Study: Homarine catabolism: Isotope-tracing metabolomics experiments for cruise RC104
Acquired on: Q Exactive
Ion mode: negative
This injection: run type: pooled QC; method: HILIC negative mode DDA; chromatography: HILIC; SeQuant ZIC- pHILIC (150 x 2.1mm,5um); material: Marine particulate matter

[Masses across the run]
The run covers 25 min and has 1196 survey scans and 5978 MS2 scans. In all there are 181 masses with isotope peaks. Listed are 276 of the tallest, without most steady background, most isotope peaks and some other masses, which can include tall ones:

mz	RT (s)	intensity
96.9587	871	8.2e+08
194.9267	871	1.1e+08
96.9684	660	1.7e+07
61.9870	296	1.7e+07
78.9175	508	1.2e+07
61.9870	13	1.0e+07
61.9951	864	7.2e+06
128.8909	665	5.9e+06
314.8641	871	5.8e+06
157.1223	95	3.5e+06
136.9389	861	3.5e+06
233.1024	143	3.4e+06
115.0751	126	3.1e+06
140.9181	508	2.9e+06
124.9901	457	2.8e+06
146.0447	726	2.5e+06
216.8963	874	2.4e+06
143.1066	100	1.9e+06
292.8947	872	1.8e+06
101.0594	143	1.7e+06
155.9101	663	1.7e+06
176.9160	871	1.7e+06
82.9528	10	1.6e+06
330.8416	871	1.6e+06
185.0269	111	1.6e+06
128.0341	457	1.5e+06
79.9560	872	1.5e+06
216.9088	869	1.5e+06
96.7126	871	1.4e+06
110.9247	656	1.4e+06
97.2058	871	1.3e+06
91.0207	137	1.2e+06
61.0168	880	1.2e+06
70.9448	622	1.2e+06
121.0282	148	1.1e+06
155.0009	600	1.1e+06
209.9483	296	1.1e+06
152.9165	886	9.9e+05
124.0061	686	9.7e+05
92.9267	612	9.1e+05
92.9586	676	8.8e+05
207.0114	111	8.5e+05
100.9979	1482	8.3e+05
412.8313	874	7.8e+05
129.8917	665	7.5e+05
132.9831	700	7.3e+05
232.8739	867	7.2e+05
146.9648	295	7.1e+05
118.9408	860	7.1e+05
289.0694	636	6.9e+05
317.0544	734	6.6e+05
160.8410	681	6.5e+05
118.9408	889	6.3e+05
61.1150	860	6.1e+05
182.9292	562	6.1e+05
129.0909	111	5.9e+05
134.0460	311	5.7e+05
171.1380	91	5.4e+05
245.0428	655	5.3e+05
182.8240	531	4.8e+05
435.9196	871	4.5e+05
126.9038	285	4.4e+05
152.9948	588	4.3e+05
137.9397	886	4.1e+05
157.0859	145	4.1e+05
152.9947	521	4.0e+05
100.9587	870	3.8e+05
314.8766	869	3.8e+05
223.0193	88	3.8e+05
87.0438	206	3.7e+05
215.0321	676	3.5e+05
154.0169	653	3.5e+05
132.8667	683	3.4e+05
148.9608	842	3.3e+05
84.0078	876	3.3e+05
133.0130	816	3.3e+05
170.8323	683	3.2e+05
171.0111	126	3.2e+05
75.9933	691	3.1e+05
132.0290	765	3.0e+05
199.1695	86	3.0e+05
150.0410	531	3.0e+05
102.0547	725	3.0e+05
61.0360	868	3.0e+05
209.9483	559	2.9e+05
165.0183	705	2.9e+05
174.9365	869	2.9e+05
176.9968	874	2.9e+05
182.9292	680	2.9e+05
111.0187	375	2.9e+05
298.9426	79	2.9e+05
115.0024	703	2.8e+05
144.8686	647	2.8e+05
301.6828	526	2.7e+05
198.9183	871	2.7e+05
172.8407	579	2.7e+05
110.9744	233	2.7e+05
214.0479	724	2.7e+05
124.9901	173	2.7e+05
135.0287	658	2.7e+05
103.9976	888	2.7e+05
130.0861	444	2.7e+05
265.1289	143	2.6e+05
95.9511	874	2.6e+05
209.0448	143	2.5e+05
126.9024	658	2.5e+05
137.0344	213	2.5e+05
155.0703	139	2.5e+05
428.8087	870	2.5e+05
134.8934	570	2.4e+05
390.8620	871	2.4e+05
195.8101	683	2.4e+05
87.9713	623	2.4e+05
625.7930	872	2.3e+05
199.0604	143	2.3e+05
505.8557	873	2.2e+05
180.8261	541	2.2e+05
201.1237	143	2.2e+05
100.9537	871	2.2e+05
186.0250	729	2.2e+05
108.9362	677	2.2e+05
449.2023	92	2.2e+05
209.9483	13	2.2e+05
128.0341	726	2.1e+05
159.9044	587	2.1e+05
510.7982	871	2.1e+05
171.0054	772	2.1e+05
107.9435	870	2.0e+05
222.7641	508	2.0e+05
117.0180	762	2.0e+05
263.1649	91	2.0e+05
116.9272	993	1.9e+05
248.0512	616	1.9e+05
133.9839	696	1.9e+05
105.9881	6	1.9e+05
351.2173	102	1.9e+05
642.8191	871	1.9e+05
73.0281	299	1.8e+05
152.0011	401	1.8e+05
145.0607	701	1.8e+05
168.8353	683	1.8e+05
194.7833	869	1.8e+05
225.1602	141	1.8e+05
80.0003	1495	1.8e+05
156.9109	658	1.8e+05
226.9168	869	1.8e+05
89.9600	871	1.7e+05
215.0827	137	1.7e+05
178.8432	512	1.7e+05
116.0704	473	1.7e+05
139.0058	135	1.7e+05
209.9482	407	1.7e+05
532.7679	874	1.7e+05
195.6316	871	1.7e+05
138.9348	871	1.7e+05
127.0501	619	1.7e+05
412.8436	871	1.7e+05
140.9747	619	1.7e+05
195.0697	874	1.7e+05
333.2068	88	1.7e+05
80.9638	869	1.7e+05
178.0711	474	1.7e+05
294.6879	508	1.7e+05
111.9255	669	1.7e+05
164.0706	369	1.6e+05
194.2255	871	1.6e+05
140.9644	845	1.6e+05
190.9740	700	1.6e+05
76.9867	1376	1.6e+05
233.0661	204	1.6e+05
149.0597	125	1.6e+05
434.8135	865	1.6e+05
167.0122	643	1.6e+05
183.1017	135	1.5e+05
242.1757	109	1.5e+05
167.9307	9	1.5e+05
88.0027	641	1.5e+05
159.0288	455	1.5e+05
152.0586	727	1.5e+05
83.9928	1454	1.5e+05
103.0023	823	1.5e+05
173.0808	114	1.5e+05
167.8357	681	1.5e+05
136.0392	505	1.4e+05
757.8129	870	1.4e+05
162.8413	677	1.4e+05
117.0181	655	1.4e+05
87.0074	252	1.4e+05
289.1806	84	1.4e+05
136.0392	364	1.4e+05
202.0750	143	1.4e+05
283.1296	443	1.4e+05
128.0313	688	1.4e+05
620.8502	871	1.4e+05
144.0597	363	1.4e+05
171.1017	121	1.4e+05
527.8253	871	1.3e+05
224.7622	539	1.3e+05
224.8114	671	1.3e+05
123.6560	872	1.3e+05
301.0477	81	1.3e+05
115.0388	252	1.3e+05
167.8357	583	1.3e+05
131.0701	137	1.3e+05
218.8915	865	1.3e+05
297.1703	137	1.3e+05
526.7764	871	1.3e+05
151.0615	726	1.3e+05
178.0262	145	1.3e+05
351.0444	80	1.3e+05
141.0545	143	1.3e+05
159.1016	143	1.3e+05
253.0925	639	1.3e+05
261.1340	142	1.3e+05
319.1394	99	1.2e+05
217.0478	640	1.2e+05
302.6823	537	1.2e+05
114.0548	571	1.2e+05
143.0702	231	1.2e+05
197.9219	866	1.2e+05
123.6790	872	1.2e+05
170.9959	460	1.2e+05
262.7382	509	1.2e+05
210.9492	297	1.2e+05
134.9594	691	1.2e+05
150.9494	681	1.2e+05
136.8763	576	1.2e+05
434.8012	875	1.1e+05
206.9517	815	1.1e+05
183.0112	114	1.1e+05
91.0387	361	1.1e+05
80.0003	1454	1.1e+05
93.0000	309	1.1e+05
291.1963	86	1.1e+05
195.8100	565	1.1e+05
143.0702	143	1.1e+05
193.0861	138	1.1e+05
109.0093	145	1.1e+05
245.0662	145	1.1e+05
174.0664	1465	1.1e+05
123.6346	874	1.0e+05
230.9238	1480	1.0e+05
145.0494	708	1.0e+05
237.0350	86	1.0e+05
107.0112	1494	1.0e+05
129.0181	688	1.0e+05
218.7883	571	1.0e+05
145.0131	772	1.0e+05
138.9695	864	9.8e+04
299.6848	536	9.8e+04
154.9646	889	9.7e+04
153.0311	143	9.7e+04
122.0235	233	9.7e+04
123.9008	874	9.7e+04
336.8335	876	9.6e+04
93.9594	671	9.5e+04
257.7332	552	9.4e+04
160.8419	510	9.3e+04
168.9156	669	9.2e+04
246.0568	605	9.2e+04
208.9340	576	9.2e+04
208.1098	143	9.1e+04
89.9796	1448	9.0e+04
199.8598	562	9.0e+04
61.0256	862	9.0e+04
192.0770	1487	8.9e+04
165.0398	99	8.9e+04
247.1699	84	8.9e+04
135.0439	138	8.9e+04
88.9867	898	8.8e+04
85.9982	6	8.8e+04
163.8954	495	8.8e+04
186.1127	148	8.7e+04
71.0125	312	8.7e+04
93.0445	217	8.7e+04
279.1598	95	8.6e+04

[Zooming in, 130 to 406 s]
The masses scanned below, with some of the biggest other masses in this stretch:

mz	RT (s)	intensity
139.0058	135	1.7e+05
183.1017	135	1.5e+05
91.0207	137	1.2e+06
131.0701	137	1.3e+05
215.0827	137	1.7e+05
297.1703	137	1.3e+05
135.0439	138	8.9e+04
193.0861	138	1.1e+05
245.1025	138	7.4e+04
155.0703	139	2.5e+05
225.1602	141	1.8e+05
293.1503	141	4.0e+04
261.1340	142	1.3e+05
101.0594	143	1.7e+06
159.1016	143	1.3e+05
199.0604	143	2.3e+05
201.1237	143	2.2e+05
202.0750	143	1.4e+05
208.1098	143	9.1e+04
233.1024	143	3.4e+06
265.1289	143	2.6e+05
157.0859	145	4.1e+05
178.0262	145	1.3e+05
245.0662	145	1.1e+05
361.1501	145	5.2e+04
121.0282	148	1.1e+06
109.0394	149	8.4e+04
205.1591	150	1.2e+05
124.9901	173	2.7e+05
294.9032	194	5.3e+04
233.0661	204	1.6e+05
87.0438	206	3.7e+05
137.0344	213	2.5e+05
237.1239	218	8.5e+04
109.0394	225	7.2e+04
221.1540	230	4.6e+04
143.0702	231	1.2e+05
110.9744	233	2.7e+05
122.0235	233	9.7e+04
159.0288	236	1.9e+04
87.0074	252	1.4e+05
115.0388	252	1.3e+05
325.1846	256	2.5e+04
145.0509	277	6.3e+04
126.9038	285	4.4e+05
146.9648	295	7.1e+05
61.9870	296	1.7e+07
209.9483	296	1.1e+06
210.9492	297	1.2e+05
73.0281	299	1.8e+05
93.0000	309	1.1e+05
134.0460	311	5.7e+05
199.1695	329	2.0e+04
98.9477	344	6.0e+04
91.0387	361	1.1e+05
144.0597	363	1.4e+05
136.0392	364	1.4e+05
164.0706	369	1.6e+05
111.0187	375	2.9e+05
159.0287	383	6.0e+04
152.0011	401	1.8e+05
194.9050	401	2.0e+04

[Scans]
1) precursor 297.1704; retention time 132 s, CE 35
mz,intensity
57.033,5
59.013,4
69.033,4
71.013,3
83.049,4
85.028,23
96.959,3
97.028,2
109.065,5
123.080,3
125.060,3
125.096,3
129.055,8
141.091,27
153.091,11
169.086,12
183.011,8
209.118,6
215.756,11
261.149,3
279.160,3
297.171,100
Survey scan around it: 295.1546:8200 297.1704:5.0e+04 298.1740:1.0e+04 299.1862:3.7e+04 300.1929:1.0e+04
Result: The ion is C16H25O5-. Another ion of the same compound would help confirm this.

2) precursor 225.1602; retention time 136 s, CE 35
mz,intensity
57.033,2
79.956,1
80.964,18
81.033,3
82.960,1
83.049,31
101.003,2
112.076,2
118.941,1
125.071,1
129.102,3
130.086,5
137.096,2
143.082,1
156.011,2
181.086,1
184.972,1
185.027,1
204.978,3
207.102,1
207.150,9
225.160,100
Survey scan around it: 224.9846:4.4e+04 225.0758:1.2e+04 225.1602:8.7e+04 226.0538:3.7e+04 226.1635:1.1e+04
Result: The ion is C12H21N2O2-. This scan alone may not settle the call.

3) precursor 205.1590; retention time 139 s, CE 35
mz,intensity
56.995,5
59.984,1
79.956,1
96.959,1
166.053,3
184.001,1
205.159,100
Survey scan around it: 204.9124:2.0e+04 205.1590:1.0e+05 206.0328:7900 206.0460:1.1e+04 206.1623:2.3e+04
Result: Tentative composition C14H21O-. May be an in-source fragment.

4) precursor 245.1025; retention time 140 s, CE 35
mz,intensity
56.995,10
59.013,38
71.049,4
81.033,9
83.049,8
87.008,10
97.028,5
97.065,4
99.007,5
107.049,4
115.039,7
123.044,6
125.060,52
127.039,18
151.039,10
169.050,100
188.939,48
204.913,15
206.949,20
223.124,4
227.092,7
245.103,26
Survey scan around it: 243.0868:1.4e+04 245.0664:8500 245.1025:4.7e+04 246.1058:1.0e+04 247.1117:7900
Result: Tentative composition C11H17O6-.

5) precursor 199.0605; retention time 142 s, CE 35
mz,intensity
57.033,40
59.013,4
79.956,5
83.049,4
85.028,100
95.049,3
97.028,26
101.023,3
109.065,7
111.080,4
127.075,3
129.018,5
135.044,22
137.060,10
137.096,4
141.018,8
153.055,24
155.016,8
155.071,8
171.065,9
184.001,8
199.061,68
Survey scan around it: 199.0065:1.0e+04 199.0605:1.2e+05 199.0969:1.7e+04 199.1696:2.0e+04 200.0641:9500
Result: Tentative composition C9H11O5-. Another ion of the same compound would help confirm this.

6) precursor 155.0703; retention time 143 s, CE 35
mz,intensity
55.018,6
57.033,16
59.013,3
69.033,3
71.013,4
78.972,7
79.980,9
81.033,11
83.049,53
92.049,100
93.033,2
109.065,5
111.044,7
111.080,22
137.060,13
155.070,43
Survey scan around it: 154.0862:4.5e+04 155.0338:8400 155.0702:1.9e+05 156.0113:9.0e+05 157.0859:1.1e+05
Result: Tentative composition C8H11O3-. May be an in-source fragment.

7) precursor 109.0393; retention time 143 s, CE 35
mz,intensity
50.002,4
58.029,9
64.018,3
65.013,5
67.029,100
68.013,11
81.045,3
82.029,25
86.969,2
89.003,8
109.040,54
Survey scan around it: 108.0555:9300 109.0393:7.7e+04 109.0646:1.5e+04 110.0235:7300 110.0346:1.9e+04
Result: Neutral losses: HCN to 82.029, C2H2O to 67.029. No confident formula. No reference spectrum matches.

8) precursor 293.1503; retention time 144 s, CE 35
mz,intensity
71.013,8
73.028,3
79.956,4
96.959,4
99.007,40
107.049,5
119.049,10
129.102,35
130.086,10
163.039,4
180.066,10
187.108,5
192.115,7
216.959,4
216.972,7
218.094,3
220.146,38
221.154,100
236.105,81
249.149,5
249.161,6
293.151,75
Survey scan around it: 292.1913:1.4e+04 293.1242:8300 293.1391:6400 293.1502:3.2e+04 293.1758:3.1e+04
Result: Ion C15H21N2O4-, likely [M-H]- of C15H22N2O4; structure open. Class: Carboxylic acids and derivatives. This scan alone may not settle the call. The spectrum may be mixed.
Peak assignments:
m/z 221.154 C14H21O2- (loss of CN2O2)
m/z 236.105 C13H16O4-•
m/z 249.161 C14H21N2O2- (loss of CO2)
m/z 293.151 precursor

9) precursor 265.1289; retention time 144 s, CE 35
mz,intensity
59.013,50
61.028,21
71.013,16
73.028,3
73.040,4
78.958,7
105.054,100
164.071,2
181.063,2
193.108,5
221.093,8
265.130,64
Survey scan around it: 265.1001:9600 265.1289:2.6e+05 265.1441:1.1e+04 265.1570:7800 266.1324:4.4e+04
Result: Ion C11H21O7-, likely [M-H]- of C11H22O7; structure open.

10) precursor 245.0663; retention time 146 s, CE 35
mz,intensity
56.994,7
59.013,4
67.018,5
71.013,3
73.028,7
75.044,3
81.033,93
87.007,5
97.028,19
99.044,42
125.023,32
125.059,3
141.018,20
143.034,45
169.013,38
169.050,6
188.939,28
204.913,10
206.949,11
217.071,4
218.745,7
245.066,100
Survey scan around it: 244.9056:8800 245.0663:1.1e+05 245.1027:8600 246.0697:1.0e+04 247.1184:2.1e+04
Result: Tentative composition C10H13O7-.

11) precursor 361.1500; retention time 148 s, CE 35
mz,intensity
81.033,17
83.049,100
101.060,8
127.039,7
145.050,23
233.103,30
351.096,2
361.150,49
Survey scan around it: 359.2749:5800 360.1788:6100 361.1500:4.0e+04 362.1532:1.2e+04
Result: Tentative formulas, best first: C17H21N4O5-, score 0.10. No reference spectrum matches.

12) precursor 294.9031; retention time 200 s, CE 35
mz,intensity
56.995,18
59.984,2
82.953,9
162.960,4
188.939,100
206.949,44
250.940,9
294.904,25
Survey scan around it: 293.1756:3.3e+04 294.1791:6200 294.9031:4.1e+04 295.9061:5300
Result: Reads as inorganic or metal-containing ion.

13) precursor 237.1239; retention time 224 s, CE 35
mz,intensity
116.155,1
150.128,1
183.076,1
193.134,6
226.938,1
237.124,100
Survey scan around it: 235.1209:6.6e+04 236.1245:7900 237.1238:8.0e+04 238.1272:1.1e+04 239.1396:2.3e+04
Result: Tentative composition C12H17N2O3-.

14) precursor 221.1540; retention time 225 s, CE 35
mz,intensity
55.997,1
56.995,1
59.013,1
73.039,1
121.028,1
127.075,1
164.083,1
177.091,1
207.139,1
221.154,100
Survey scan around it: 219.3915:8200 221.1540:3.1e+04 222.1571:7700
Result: Tentative composition C14H21O2-. This scan alone may not settle the call.

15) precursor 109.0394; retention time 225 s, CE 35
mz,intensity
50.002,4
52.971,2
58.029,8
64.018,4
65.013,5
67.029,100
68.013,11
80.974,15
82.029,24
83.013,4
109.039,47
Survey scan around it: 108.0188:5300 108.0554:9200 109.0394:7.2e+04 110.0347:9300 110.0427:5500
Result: Neutral losses: HCN to 82.029, C2H2O to 67.029. No confident formula. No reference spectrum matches.

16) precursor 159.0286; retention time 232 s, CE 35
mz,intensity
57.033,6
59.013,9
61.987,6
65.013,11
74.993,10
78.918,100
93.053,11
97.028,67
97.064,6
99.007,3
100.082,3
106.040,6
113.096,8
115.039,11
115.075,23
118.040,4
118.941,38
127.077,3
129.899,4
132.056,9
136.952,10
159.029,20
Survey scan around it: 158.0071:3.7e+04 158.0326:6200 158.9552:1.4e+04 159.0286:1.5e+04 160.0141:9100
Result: Tentative composition C6H7O5-. Much of the strong signal is not assigned to this ion. The spectrum may be mixed.

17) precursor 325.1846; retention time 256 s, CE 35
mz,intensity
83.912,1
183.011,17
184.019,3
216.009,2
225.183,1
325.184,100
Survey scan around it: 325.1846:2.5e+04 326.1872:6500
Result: The ion is C18H29O3S-.

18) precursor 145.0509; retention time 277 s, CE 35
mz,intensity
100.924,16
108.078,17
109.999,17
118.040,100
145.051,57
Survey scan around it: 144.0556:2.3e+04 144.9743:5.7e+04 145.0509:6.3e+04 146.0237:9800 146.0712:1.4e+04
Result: Tentative composition C6H9O4-. Much of the strong signal is not assigned to this ion.

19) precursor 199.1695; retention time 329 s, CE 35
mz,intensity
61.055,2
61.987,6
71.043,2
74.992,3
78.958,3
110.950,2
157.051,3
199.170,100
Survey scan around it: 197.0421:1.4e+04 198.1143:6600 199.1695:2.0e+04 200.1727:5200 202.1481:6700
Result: Tentative composition C12H23O2-.

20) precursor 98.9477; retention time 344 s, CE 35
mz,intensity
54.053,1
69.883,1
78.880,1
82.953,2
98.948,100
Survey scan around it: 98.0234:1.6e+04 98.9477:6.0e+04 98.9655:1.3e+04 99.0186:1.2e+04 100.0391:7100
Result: Reads as inorganic or metal-containing ion.

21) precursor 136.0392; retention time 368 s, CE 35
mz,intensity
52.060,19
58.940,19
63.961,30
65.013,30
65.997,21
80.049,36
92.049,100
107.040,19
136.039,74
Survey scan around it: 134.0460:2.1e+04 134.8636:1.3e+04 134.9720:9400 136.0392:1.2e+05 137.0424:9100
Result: Tentative composition C7H6NO2-.

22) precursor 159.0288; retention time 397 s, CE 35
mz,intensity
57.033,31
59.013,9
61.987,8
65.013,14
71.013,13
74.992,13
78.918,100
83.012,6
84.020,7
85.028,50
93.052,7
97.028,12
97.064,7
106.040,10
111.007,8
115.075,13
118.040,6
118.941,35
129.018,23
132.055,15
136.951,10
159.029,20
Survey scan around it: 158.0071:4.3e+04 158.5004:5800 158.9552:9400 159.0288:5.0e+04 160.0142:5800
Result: Tentative composition C6H7O5-. This scan alone may not settle the call.

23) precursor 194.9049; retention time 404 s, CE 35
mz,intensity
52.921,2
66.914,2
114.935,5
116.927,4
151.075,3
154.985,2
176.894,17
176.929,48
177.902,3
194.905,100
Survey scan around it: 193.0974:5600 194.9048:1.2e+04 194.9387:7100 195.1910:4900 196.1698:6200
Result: Reads as inorganic or metal-containing ion.

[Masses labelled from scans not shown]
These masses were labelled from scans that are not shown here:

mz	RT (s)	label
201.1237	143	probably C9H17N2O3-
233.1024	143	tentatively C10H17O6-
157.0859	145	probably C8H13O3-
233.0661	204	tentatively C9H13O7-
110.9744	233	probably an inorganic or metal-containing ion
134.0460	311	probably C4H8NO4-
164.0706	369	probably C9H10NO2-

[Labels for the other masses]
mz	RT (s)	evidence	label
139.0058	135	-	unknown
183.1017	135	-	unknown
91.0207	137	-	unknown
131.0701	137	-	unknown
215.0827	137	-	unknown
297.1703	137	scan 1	probably C16H25O5-
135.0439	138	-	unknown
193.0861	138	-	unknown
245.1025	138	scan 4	tentatively C11H17O6-
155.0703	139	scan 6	tentatively C8H11O3-
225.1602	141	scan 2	probably C12H21N2O2-
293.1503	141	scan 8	probably C15H22N2O4 [M-H]- (the spectrum may be mixed)
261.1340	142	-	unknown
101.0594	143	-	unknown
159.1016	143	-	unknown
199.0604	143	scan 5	tentatively C9H11O5-
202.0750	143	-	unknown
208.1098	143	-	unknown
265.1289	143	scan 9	probably C11H22O7 [M-H]-
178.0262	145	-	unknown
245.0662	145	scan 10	tentatively C10H13O7-
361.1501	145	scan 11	unknown
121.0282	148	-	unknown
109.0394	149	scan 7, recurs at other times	unknown (perhaps background, or a peak's tail)
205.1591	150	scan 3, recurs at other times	tentatively C14H21O- (perhaps background, or a peak's tail)
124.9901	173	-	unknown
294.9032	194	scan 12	probably an inorganic or metal-containing ion
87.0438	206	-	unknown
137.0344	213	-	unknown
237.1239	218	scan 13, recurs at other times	tentatively C12H17N2O3- (perhaps background, or a peak's tail)
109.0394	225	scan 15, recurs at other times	unknown (perhaps background, or a peak's tail)
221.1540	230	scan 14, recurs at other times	tentatively C14H21O2- (perhaps background, or a peak's tail)
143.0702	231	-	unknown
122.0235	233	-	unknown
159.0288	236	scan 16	tentatively C6H7O5- (the spectrum may be mixed)
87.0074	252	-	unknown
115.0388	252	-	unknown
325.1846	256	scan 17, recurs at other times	probably C18H29O3S- (perhaps background, or a peak's tail)
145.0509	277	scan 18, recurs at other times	tentatively C6H9O4- (the spectrum may be mixed) (perhaps background, or a peak's tail)
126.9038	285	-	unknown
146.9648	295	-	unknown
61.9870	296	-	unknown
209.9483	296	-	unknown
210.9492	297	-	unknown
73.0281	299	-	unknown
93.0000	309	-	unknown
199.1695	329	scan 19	tentatively C12H23O2-
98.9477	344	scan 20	probably an inorganic or metal-containing ion
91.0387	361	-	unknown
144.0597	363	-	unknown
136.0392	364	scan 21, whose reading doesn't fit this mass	unknown
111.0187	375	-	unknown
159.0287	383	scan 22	tentatively C6H7O5-
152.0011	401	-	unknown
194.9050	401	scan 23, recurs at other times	probably an inorganic or metal-containing ion (perhaps background, or a peak's tail)